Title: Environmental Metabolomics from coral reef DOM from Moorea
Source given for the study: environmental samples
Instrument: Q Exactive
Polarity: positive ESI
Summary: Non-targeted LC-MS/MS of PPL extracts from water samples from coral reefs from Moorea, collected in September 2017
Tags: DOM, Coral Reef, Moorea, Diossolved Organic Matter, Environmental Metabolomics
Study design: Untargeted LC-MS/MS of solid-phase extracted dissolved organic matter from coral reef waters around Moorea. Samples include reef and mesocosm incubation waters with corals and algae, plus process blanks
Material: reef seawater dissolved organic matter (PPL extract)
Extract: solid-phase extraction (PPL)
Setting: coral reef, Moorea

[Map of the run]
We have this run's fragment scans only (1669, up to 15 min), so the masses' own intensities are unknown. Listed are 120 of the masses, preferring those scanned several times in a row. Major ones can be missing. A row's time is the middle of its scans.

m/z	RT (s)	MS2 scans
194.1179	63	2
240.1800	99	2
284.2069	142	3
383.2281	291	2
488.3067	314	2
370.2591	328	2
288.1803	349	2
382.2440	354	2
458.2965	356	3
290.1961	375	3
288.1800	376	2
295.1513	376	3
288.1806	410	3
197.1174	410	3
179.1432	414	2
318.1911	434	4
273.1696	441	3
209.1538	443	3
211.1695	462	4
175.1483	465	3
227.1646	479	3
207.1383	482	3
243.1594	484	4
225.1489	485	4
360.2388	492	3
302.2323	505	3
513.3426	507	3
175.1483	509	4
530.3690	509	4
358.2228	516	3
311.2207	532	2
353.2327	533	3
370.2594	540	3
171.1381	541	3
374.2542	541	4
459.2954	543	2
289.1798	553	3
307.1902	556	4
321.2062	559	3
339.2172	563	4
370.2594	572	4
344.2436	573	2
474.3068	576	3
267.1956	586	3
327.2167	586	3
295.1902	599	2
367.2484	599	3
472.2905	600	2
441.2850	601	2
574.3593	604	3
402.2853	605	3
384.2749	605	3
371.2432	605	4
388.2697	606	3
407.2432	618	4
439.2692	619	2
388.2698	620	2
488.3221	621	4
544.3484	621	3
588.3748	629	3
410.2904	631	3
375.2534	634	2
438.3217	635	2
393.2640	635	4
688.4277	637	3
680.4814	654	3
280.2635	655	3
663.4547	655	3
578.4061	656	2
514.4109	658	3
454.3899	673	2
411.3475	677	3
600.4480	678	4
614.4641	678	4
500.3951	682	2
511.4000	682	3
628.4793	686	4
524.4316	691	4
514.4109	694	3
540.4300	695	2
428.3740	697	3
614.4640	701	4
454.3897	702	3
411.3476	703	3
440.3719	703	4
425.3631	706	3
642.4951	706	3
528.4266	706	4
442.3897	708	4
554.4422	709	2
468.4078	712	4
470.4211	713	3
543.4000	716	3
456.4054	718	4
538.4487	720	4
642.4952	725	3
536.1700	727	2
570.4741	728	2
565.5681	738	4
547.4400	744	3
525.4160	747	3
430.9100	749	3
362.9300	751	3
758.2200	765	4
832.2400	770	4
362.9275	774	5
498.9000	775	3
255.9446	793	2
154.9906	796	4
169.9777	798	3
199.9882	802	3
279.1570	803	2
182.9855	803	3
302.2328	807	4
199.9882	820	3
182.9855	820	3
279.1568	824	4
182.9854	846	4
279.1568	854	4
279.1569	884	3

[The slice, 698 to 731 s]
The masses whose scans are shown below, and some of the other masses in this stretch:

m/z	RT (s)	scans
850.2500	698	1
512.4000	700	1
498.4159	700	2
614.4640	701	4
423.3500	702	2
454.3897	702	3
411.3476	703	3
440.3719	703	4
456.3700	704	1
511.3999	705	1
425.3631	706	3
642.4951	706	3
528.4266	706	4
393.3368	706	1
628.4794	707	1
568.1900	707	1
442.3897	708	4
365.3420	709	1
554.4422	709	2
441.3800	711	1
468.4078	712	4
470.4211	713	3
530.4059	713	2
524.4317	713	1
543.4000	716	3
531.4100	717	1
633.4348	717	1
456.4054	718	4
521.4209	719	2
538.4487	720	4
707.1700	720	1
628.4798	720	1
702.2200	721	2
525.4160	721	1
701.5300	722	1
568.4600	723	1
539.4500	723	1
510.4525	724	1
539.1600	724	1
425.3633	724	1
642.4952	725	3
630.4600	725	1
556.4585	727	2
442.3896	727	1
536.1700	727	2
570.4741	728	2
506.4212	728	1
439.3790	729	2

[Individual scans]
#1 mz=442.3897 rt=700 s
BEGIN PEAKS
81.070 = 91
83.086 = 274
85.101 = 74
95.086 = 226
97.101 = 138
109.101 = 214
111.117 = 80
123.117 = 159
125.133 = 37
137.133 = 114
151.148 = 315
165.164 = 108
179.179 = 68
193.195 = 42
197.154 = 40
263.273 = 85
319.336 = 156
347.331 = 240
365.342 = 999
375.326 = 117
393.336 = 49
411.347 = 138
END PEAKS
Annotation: Ion formula C26H52NO4+; adduct and structure open.
Peaks: 81.070 C6H9+; 83.086 C6H11+; 85.101 C6H13+; 95.086 C7H11+; 97.101 C7H13+; 109.101 C8H13+; 111.117 C8H15+; 137.133 C10H17+; 151.148 C11H19+; 165.164 C12H21+; 179.179 C13H23+; 193.195 C14H25+; 197.154 C12H21O2+; 263.273 C19H35+ (C7H17NO4 lost); 319.336 C23H43+ (C3H9NO4 lost); 347.331 C24H43O+; 365.342 C24H45O2+ (C2H7NO2 lost); 375.326 C25H43O2+; 393.336 C25H45O3+; 411.347 C25H47O4+ (CH5N lost)

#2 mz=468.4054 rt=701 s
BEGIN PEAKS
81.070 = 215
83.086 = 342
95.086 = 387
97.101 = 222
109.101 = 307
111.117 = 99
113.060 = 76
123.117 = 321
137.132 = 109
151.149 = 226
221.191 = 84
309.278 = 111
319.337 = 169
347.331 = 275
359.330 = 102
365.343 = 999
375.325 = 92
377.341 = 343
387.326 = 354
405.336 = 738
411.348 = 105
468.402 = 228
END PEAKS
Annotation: Ion formula C28H54NO4+; adduct and structure open.
Peaks: 81.070 C6H9+; 83.086 C6H11+; 95.086 C7H11+; 97.101 C7H13+; 109.101 C8H13+; 111.117 C8H15+; 113.060 C6H9O2+; 137.132 C10H17+; 151.149 C11H19+; 221.191 C15H25O+; 309.278 C20H37O2+ (C8H17NO2 lost); 319.337 C23H43+ (C5H11NO4 lost); 347.331 C24H43O+ (C4H11NO3 lost); 365.343 C24H45O2+ (C4H9NO2 lost); 375.325 C25H43O2+; 377.341 C25H45O2+ (C3H9NO2 lost); 387.326 C26H43O2+; 405.336 C26H45O3+; 411.348 C25H47O4+ (C3H7N lost); 468.402 C28H54NO4+ (precursor)

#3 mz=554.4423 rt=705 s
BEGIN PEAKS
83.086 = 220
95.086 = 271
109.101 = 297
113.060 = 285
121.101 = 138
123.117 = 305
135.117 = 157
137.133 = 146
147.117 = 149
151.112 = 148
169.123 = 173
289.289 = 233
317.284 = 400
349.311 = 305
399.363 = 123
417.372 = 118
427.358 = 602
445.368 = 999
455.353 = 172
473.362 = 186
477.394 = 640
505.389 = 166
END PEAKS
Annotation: Ion formula probably C32H60NO6+.
Peaks: 83.086 C6H11+; 95.086 C7H11+; 109.101 C8H13+; 113.060 C6H9O2+; 137.133 C10H17+; 147.117 C11H15+; 169.123 C10H17O2+; 289.289 C21H37+; 317.284 C22H37O+; 349.311 C23H41O2+; 417.372 C28H49O2+ (C4H11NO4 lost); 427.358 C29H47O2+; 445.368 C29H49O3+; 455.353 C30H47O3+; 473.362 C30H49O4+; 477.394 C30H53O4+ (C2H7NO2 lost); 505.389 C31H53O5+

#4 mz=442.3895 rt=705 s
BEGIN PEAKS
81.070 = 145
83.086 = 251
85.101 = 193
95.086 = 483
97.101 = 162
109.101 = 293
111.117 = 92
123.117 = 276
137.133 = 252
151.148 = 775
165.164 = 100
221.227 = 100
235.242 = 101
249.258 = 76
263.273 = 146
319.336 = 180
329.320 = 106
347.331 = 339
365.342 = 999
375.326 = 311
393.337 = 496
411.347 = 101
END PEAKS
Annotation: Ion formula C26H52NO4+; adduct and structure open.
Peaks: 81.070 C6H9+; 83.086 C6H11+; 85.101 C6H13+; 95.086 C7H11+; 97.101 C7H13+; 109.101 C8H13+; 111.117 C8H15+; 137.133 C10H17+; 151.148 C11H19+; 165.164 C12H21+; 221.227 C16H29+; 235.242 C17H31+; 249.258 C18H33+ (C8H19NO4 lost); 263.273 C19H35+ (C7H17NO4 lost); 319.336 C23H43+ (C3H9NO4 lost); 329.320 C24H41+; 347.331 C24H43O+; 365.342 C24H45O2+ (C2H7NO2 lost); 375.326 C25H43O2+; 393.337 C25H45O3+; 411.347 C25H47O4+ (CH5N lost)

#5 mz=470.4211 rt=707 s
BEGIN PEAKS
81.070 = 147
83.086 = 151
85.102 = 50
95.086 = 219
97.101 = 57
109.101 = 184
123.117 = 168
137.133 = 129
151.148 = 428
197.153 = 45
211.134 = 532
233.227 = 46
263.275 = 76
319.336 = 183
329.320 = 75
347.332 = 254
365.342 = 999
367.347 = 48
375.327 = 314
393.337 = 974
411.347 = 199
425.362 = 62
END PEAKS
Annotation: Ion formula C28H56NO4+; adduct and structure open. Class: Fatty Acyls.
Peaks: 81.070 C6H9+; 83.086 C6H11+; 85.102 C6H13+; 95.086 C7H11+; 97.101 C7H13+; 109.101 C8H13+; 137.133 C10H17+; 151.148 C11H19+; 197.153 C12H21O2+; 211.134 C12H19O3+; 233.227 C17H29+; 263.275 C19H35+; 319.336 C23H43+ (C5H13NO4 lost); 365.342 C24H45O2+ (C4H11NO2 lost); 375.327 C25H43O2+; 393.337 C25H45O3+; 411.347 C25H47O4+ (C3H9N lost); 425.362 C26H49O4+ (C2H7N lost)

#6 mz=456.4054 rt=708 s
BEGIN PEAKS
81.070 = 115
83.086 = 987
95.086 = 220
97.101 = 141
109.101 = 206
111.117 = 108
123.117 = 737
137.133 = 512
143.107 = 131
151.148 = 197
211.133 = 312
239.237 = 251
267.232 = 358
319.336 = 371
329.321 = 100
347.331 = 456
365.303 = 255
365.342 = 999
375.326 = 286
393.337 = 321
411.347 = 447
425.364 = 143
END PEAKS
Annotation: Likely formula C27H50O4 ([M+NH4]+, ion C27H54NO4+).
Peaks: 81.070 C6H9+; 83.086 C6H11+; 95.086 C7H11+; 97.101 C7H13+; 109.101 C8H13+; 111.117 C8H15+; 137.133 C10H17+; 143.107 C8H15O2+; 151.148 C11H19+; 211.133 C12H19O3+; 239.237 C16H31O+; 267.232 C17H31O2+ (C10H23NO2 lost); 319.336 C23H43+ (C4H11NO4 lost); 329.321 C24H41+; 347.331 C24H43O+; 365.342 C24H45O2+ (C3H9NO2 lost); 375.326 C25H43O2+; 393.337 C25H45O3+; 411.347 C25H47O4+ (C2H7N lost); 425.364 C26H49O4+ (CH5N lost)

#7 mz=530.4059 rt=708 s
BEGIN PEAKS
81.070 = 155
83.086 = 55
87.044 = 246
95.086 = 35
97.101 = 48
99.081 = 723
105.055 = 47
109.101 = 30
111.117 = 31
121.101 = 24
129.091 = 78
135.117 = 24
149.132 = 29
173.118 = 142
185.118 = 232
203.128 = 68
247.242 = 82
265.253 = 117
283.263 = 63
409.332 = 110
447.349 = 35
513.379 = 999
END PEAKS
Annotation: Likely formula C29H52O7 ([M+NH4]+, ion C29H56NO7+).
Peaks: 81.070 C6H9+; 83.086 C6H11+; 87.044 C4H7O2+; 97.101 C7H13+; 99.081 C6H11O+; 105.055 C4H9O3+; 129.091 C7H13O2+; 173.118 C9H17O3+; 185.118 C10H17O3+; 203.128 C10H19O4+; 247.242 C18H31+; 265.253 C18H33O+; 283.263 C18H35O2+; 409.332 C25H45O4+ (C4H11NO3 lost); 513.379 C29H53O7+ (NH3 lost)

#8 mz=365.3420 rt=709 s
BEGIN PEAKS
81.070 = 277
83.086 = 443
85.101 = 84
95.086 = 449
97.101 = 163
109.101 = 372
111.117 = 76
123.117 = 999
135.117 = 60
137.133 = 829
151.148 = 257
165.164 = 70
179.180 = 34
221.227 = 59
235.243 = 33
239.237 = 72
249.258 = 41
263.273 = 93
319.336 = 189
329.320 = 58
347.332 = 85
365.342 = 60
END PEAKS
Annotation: Ion formula C24H45O2+; adduct and structure open.
Peaks: 81.070 C6H9+; 83.086 C6H11+; 85.101 C6H13+; 95.086 C7H11+; 97.101 C7H13+; 109.101 C8H13+; 111.117 C8H15+; 137.133 C10H17+; 151.148 C11H19+; 165.164 C12H21+; 221.227 C16H29+ (C8H16O2 lost); 239.237 C16H31O+ (C8H14O lost); 249.258 C18H33+ (C6H12O2 lost); 263.273 C19H35+ (C5H10O2 lost); 319.336 C23H43+ (CH2O2 lost); 329.320 C24H41+ (2 H2O lost); 347.332 C24H43O+ (H2O lost); 365.342 C24H45O2+ (precursor)

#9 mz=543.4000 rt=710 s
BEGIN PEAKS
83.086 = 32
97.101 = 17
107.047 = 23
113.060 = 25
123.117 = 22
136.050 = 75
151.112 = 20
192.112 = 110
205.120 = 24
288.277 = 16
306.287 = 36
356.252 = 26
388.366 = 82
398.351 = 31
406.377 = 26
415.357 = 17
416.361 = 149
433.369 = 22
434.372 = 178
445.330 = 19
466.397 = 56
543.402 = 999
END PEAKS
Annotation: Likely formula C32H56O5 ([M+Na]+, ion C32H56NaO5+). Another ion of the same compound would help confirm this.
Peaks: 83.086 C6H11+; 97.101 C7H13+; 107.047 C5H8NaO+; 113.060 C6H9O2+; 205.120 C11H18NaO2+; 415.357 C28H47O2+ (C4H9NaO3 lost); 433.369 C28H49O3+ (C4H7NaO2 lost); 543.402 C32H56NaO5+ (precursor)

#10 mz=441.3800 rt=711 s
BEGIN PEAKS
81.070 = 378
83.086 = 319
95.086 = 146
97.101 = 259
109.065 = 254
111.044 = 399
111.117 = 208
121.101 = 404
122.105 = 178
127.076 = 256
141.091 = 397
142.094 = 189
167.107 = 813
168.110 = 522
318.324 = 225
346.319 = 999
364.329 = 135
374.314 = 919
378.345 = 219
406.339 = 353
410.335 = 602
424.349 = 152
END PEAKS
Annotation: Fragments with one fitting formula: 141.091 C8H13O2+, 127.076 C7H11O2+, 111.117 C8H15+, 111.044 C6H7O2+, 109.065 C7H9O+, 97.101 C7H13+, 95.086 C7H11+, 83.086 C6H11+, 81.070 C6H9+.

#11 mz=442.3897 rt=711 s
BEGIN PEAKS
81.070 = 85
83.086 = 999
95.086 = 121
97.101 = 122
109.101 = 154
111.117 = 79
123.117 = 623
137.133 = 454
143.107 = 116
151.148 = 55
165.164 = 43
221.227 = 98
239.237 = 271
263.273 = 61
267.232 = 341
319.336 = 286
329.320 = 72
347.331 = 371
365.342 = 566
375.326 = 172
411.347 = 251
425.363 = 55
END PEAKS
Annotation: Ion formula C26H52NO4+; adduct and structure open.
Peaks: 81.070 C6H9+; 83.086 C6H11+; 95.086 C7H11+; 97.101 C7H13+; 109.101 C8H13+; 111.117 C8H15+; 137.133 C10H17+; 143.107 C8H15O2+; 151.148 C11H19+; 165.164 C12H21+; 221.227 C16H29+; 239.237 C16H31O+; 263.273 C19H35+ (C7H17NO4 lost); 267.232 C17H31O2+ (C9H21NO2 lost); 319.336 C23H43+ (C3H9NO4 lost); 329.320 C24H41+; 347.331 C24H43O+; 365.342 C24H45O2+ (C2H7NO2 lost); 375.326 C25H43O2+; 411.347 C25H47O4+ (CH5N lost); 425.363 C26H49O4+ (NH3 lost)

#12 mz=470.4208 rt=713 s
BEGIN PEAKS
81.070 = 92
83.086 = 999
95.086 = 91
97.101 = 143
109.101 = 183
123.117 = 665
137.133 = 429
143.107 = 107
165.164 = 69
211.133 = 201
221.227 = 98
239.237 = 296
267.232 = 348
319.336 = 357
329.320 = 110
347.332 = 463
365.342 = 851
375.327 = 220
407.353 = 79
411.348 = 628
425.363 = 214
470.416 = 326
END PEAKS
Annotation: Ion formula C28H56NO4+; adduct and structure open. Class: Fatty Acyls.
Peaks: 81.070 C6H9+; 83.086 C6H11+; 95.086 C7H11+; 97.101 C7H13+; 109.101 C8H13+; 137.133 C10H17+; 143.107 C8H15O2+; 165.164 C12H21+; 211.133 C12H19O3+; 221.227 C16H29+; 239.237 C16H31O+; 267.232 C17H31O2+; 319.336 C23H43+ (C5H13NO4 lost); 365.342 C24H45O2+ (C4H11NO2 lost); 375.327 C25H43O2+; 407.353 C26H47O3+; 411.348 C25H47O4+ (C3H9N lost); 425.363 C26H49O4+ (C2H7N lost); 470.416 C28H56NO4+ (precursor)

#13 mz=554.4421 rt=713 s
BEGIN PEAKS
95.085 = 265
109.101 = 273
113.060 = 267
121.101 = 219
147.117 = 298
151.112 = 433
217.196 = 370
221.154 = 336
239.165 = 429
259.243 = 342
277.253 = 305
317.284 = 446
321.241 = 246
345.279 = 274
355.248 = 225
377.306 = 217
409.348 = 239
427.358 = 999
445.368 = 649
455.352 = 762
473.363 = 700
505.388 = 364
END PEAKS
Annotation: Ion formula probably C32H60NO6+.
Candidates for C32H56O6 [M+NH4]+, with the chance of each: CC(=O)OC(CCC(O)C(C)(O)CCC=C(C)CCC=C(C)C)C1(C)CCC(C(C)(O)CCC=C(C)C)O1 10%; ekeberin D5, CC(=O)OCC(C)(O)C(O)CCC(C)=CCCC(C)=CCCC=C(C)CCC=C(C)CCC(O)C(C)(C)O 4%; other 86%
Peaks: 95.085 C7H11+; 109.101 C8H13+; 113.060 C6H9O2+; 147.117 C11H15+; 217.196 C16H25+; 221.154 C14H21O2+; 239.165 C14H23O3+; 259.243 C19H31+; 277.253 C19H33O+; 317.284 C22H37O+; 355.248 C20H35O5+ (C12H25NO lost); 377.306 C24H41O3+ (C8H19NO3 lost); 409.348 C29H45O+; 427.358 C29H47O2+; 445.368 C29H49O3+; 455.352 C30H47O3+; 473.363 C30H49O4+; 505.388 C31H53O5+

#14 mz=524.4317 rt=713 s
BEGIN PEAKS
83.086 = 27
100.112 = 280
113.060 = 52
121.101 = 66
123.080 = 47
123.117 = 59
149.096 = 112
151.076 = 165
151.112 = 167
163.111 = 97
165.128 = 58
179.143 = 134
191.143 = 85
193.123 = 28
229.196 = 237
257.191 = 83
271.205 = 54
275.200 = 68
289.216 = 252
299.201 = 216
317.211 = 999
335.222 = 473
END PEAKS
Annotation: Ion formula C31H58NO5+; adduct and structure open. Another ion of the same compound would help confirm this. Some main peaks are unassigned, so the spectrum may be mixed.

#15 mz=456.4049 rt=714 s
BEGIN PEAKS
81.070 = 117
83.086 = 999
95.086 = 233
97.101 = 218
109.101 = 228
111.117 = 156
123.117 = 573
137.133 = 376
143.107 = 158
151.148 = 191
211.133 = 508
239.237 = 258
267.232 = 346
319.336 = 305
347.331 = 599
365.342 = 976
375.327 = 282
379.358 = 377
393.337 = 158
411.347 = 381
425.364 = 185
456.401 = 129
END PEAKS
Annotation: Ion formula C27H54NO4+; adduct and structure open.
Peaks: 81.070 C6H9+; 83.086 C6H11+; 95.086 C7H11+; 97.101 C7H13+; 109.101 C8H13+; 111.117 C8H15+; 137.133 C10H17+; 143.107 C8H15O2+; 151.148 C11H19+; 211.133 C12H19O3+; 239.237 C16H31O+; 267.232 C17H31O2+ (C10H23NO2 lost); 319.336 C23H43+ (C4H11NO4 lost); 347.331 C24H43O+; 365.342 C24H45O2+ (C3H9NO2 lost); 375.327 C25H43O2+; 379.358 C25H47O2+ (C2H7NO2 lost); 393.337 C25H45O3+; 411.347 C25H47O4+ (C2H7N lost); 425.364 C26H49O4+ (CH5N lost); 456.401 C27H54NO4+ (precursor)

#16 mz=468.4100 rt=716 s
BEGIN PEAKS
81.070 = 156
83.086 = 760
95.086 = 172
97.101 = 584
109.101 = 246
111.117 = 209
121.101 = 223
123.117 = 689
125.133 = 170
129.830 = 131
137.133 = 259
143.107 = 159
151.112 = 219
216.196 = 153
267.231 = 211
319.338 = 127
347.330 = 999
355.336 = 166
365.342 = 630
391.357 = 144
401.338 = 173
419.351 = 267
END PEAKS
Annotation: Fragments with one fitting formula: 143.107 C8H15O2+, 137.133 C10H17+, 111.117 C8H15+, 109.101 C8H13+, 97.101 C7H13+, 95.086 C7H11+, 83.086 C6H11+, 81.070 C6H9+.

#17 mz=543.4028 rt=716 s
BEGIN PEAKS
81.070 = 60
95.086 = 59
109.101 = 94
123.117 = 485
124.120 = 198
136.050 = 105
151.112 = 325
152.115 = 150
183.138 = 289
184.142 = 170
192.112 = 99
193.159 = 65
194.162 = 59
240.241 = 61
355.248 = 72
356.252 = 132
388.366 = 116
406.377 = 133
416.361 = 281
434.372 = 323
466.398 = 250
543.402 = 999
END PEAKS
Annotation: Likely formula C32H56O5 ([M+Na]+, ion C32H56NaO5+). Another ion of the same compound would help confirm this.
Peaks: 81.070 C6H9+; 95.086 C7H11+; 109.101 C8H13+; 183.138 C11H19O2+; 193.159 C13H21O+; 355.248 C20H35O5+ (C12H21Na lost); 543.402 C32H56NaO5+ (precursor)

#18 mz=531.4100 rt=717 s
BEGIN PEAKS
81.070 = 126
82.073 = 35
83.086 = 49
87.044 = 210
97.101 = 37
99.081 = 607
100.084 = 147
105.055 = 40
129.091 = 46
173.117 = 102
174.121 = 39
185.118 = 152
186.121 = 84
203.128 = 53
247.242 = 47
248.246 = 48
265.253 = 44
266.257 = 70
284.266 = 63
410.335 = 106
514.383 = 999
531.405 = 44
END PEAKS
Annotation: Ion formula probably C29H56NO7+. The selected precursor is its M+1 isotope peak.

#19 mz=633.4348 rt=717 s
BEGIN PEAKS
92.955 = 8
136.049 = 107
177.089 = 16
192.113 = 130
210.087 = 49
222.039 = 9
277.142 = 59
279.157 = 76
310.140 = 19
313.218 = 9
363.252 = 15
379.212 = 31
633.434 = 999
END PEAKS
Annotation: Likely formula C35H62O8 ([M+Na]+, ion C35H62NaO8+). Another ion of the same compound would help confirm this.
Peaks: 177.089 C9H14NaO2+; 277.142 C14H22NaO4+; 279.157 C14H24NaO4+; 313.218 C21H29O2+; 379.212 C21H31O6+; 633.434 C35H62NaO8+ (precursor)

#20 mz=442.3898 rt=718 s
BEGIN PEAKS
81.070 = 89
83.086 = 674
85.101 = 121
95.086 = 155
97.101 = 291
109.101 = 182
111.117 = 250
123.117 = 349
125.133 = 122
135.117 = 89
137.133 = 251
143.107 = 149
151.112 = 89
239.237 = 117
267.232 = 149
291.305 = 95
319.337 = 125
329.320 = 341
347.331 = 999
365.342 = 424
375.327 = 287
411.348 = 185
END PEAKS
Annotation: Ion formula C26H52NO4+; adduct and structure open.
Peaks: 81.070 C6H9+; 83.086 C6H11+; 85.101 C6H13+; 95.086 C7H11+; 97.101 C7H13+; 109.101 C8H13+; 111.117 C8H15+; 125.133 C9H17+; 137.133 C10H17+; 143.107 C8H15O2+; 239.237 C16H31O+; 267.232 C17H31O2+ (C9H21NO2 lost); 291.305 C21H39+ (C5H13NO4 lost); 319.337 C23H43+ (C3H9NO4 lost); 329.320 C24H41+; 347.331 C24H43O+; 365.342 C24H45O2+ (C2H7NO2 lost); 375.327 C25H43O2+; 411.348 C25H47O4+ (CH5N lost)

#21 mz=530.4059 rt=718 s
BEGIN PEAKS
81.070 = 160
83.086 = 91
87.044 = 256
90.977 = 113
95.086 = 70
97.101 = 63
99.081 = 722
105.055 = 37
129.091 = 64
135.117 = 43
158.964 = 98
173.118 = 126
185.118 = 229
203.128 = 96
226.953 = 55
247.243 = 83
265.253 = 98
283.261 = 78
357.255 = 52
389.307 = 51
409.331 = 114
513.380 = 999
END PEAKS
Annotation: Likely formula C29H52O7 ([M+NH4]+, ion C29H56NO7+).
Peaks: 81.070 C6H9+; 83.086 C6H11+; 87.044 C4H7O2+; 95.086 C7H11+; 97.101 C7H13+; 99.081 C6H11O+; 129.091 C7H13O2+; 173.118 C9H17O3+; 185.118 C10H17O3+; 203.128 C10H19O4+; 247.243 C18H31+; 265.253 C18H33O+; 409.331 C25H45O4+ (C4H11NO3 lost); 513.380 C29H53O7+ (NH3 lost)

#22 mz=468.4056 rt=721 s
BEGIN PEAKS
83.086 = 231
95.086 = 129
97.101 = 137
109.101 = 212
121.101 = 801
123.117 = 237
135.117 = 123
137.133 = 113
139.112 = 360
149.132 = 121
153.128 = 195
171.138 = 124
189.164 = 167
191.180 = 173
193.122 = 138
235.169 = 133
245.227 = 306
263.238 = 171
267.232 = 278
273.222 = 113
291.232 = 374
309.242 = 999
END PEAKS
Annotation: Ion formula probably C28H54NO4+.
Peaks: 83.086 C6H11+; 95.086 C7H11+; 97.101 C7H13+; 109.101 C8H13+; 137.133 C10H17+; 139.112 C9H15O+; 149.132 C11H17+; 153.128 C10H17O+; 171.138 C10H19O2+; 189.164 C14H21+; 191.180 C14H23+; 193.122 C12H17O2+; 235.169 C15H23O2+; 245.227 C18H29+; 263.238 C18H31O+; 267.232 C17H31O2+; 309.242 C19H33O3+ (C9H21NO lost)

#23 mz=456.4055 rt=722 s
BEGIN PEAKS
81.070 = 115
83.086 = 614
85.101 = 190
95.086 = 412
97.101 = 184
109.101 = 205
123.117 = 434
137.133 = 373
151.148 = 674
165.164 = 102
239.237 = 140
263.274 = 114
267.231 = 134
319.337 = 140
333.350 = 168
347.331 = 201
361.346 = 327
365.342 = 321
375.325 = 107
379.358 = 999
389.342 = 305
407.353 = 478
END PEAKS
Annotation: Ion formula C27H54NO4+; adduct and structure open.
Peaks: 81.070 C6H9+; 83.086 C6H11+; 85.101 C6H13+; 95.086 C7H11+; 97.101 C7H13+; 109.101 C8H13+; 137.133 C10H17+; 151.148 C11H19+; 165.164 C12H21+; 239.237 C16H31O+; 263.274 C19H35+ (C8H19NO4 lost); 267.231 C17H31O2+ (C10H23NO2 lost); 319.337 C23H43+ (C4H11NO4 lost); 333.350 C24H45+ (C3H9NO4 lost); 347.331 C24H43O+; 361.346 C25H45O+; 365.342 C24H45O2+ (C3H9NO2 lost); 375.325 C25H43O2+; 379.358 C25H47O2+ (C2H7NO2 lost); 389.342 C26H45O2+; 407.353 C26H47O3+

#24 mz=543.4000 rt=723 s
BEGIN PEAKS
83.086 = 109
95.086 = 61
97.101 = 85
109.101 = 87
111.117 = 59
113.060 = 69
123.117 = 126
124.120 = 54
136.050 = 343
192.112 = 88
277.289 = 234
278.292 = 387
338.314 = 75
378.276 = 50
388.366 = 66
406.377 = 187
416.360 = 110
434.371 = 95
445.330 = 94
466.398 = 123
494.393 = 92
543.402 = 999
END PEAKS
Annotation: Likely formula C32H56O5 ([M+Na]+, ion C32H56NaO5+). Another ion of the same compound would help confirm this.
Peaks: 83.086 C6H11+; 95.086 C7H11+; 97.101 C7H13+; 109.101 C8H13+; 111.117 C8H15+; 113.060 C6H9O2+; 277.289 C20H37+; 543.402 C32H56NaO5+ (precursor)

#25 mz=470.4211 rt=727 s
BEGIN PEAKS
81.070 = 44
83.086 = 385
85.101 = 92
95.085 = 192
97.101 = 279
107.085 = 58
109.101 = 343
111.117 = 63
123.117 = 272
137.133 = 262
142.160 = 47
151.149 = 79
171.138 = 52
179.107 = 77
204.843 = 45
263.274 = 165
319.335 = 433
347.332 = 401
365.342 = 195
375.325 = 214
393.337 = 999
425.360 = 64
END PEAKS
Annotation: Ion formula C28H56NO4+; adduct and structure open.
Peaks: 81.070 C6H9+; 83.086 C6H11+; 85.101 C6H13+; 95.085 C7H11+; 97.101 C7H13+; 107.085 C8H11+; 109.101 C8H13+; 111.117 C8H15+; 137.133 C10H17+; 151.149 C11H19+; 171.138 C10H19O2+; 179.107 C11H15O2+; 263.274 C19H35+; 319.335 C23H43+ (C5H13NO4 lost); 365.342 C24H45O2+ (C4H11NO2 lost); 375.325 C25H43O2+; 393.337 C25H45O3+

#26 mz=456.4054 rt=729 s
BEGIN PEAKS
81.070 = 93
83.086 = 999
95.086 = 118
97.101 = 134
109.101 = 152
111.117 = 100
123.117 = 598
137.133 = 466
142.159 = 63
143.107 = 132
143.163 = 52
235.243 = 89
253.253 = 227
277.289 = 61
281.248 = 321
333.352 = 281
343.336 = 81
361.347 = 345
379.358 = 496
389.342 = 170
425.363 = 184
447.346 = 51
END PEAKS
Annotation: Ion formula C27H54NO4+; adduct and structure open.
Peaks: 81.070 C6H9+; 83.086 C6H11+; 95.086 C7H11+; 97.101 C7H13+; 109.101 C8H13+; 111.117 C8H15+; 137.133 C10H17+; 143.107 C8H15O2+; 235.243 C17H31+; 253.253 C17H33O+; 277.289 C20H37+ (C7H17NO4 lost); 281.248 C18H33O2+ (C9H21NO2 lost); 333.352 C24H45+ (C3H9NO4 lost); 343.336 C25H43+; 361.347 C25H45O+; 379.358 C25H47O2+ (C2H7NO2 lost); 389.342 C26H45O2+; 425.363 C26H49O4+ (CH5N lost)

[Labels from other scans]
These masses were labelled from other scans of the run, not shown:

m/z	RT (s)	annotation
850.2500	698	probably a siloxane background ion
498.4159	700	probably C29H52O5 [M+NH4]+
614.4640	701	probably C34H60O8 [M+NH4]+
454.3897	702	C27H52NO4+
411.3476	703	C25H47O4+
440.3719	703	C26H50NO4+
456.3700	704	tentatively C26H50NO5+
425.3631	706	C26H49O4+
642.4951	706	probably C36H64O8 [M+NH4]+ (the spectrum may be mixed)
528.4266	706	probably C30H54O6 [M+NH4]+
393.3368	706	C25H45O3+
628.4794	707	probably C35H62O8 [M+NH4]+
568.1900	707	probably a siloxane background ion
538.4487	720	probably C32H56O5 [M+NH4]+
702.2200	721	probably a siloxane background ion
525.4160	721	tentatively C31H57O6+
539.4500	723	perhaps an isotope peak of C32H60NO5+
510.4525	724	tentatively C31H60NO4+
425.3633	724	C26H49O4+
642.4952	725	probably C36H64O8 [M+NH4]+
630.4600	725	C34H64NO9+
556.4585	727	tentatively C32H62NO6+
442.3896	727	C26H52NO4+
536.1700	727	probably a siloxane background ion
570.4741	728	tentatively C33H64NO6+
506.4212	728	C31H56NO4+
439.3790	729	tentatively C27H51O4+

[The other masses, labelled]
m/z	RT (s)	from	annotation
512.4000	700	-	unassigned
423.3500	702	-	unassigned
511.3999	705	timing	probably [M+H]+ of the molecule that gives 528.4266 (C30H54O6)
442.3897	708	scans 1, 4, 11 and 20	C26H52NO4+
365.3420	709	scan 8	C24H45O2+
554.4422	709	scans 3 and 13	tentatively C32H60NO6+
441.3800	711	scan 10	unassigned
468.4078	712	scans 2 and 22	C28H54NO4+
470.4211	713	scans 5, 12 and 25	C28H56NO4+
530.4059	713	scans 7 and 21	probably C29H52O7 [M+NH4]+
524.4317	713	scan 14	probably C31H58NO5+ (the spectrum may be mixed)
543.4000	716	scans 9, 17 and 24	probably C32H56O5 [M+Na]+
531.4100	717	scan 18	perhaps an isotope peak of C29H56NO7+
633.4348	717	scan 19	probably C35H62O8 [M+Na]+
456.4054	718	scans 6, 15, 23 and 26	probably C27H50O4 [M+NH4]+
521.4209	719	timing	probably [M+H]+ of the molecule that gives 538.4487 (C32H56O5)
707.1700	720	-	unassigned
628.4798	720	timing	probably [M+NH4]+ of the molecule that gives 633.4348 (C35H62O8)
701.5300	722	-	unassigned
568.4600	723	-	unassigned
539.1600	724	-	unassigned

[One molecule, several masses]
- At 706 s, 2 masses probably come from one molecule, C30H54O6: 528.4266 [M+NH4]+ and 511.3999 [M+H]+.
- At 717 s, 2 masses probably come from one molecule, C35H62O8: 633.4348 [M+Na]+ and 628.4798 [M+NH4]+.
- At 720 s, 2 masses probably come from one molecule, C32H56O5: 538.4487 [M+NH4]+ and 521.4209 [M+H]+.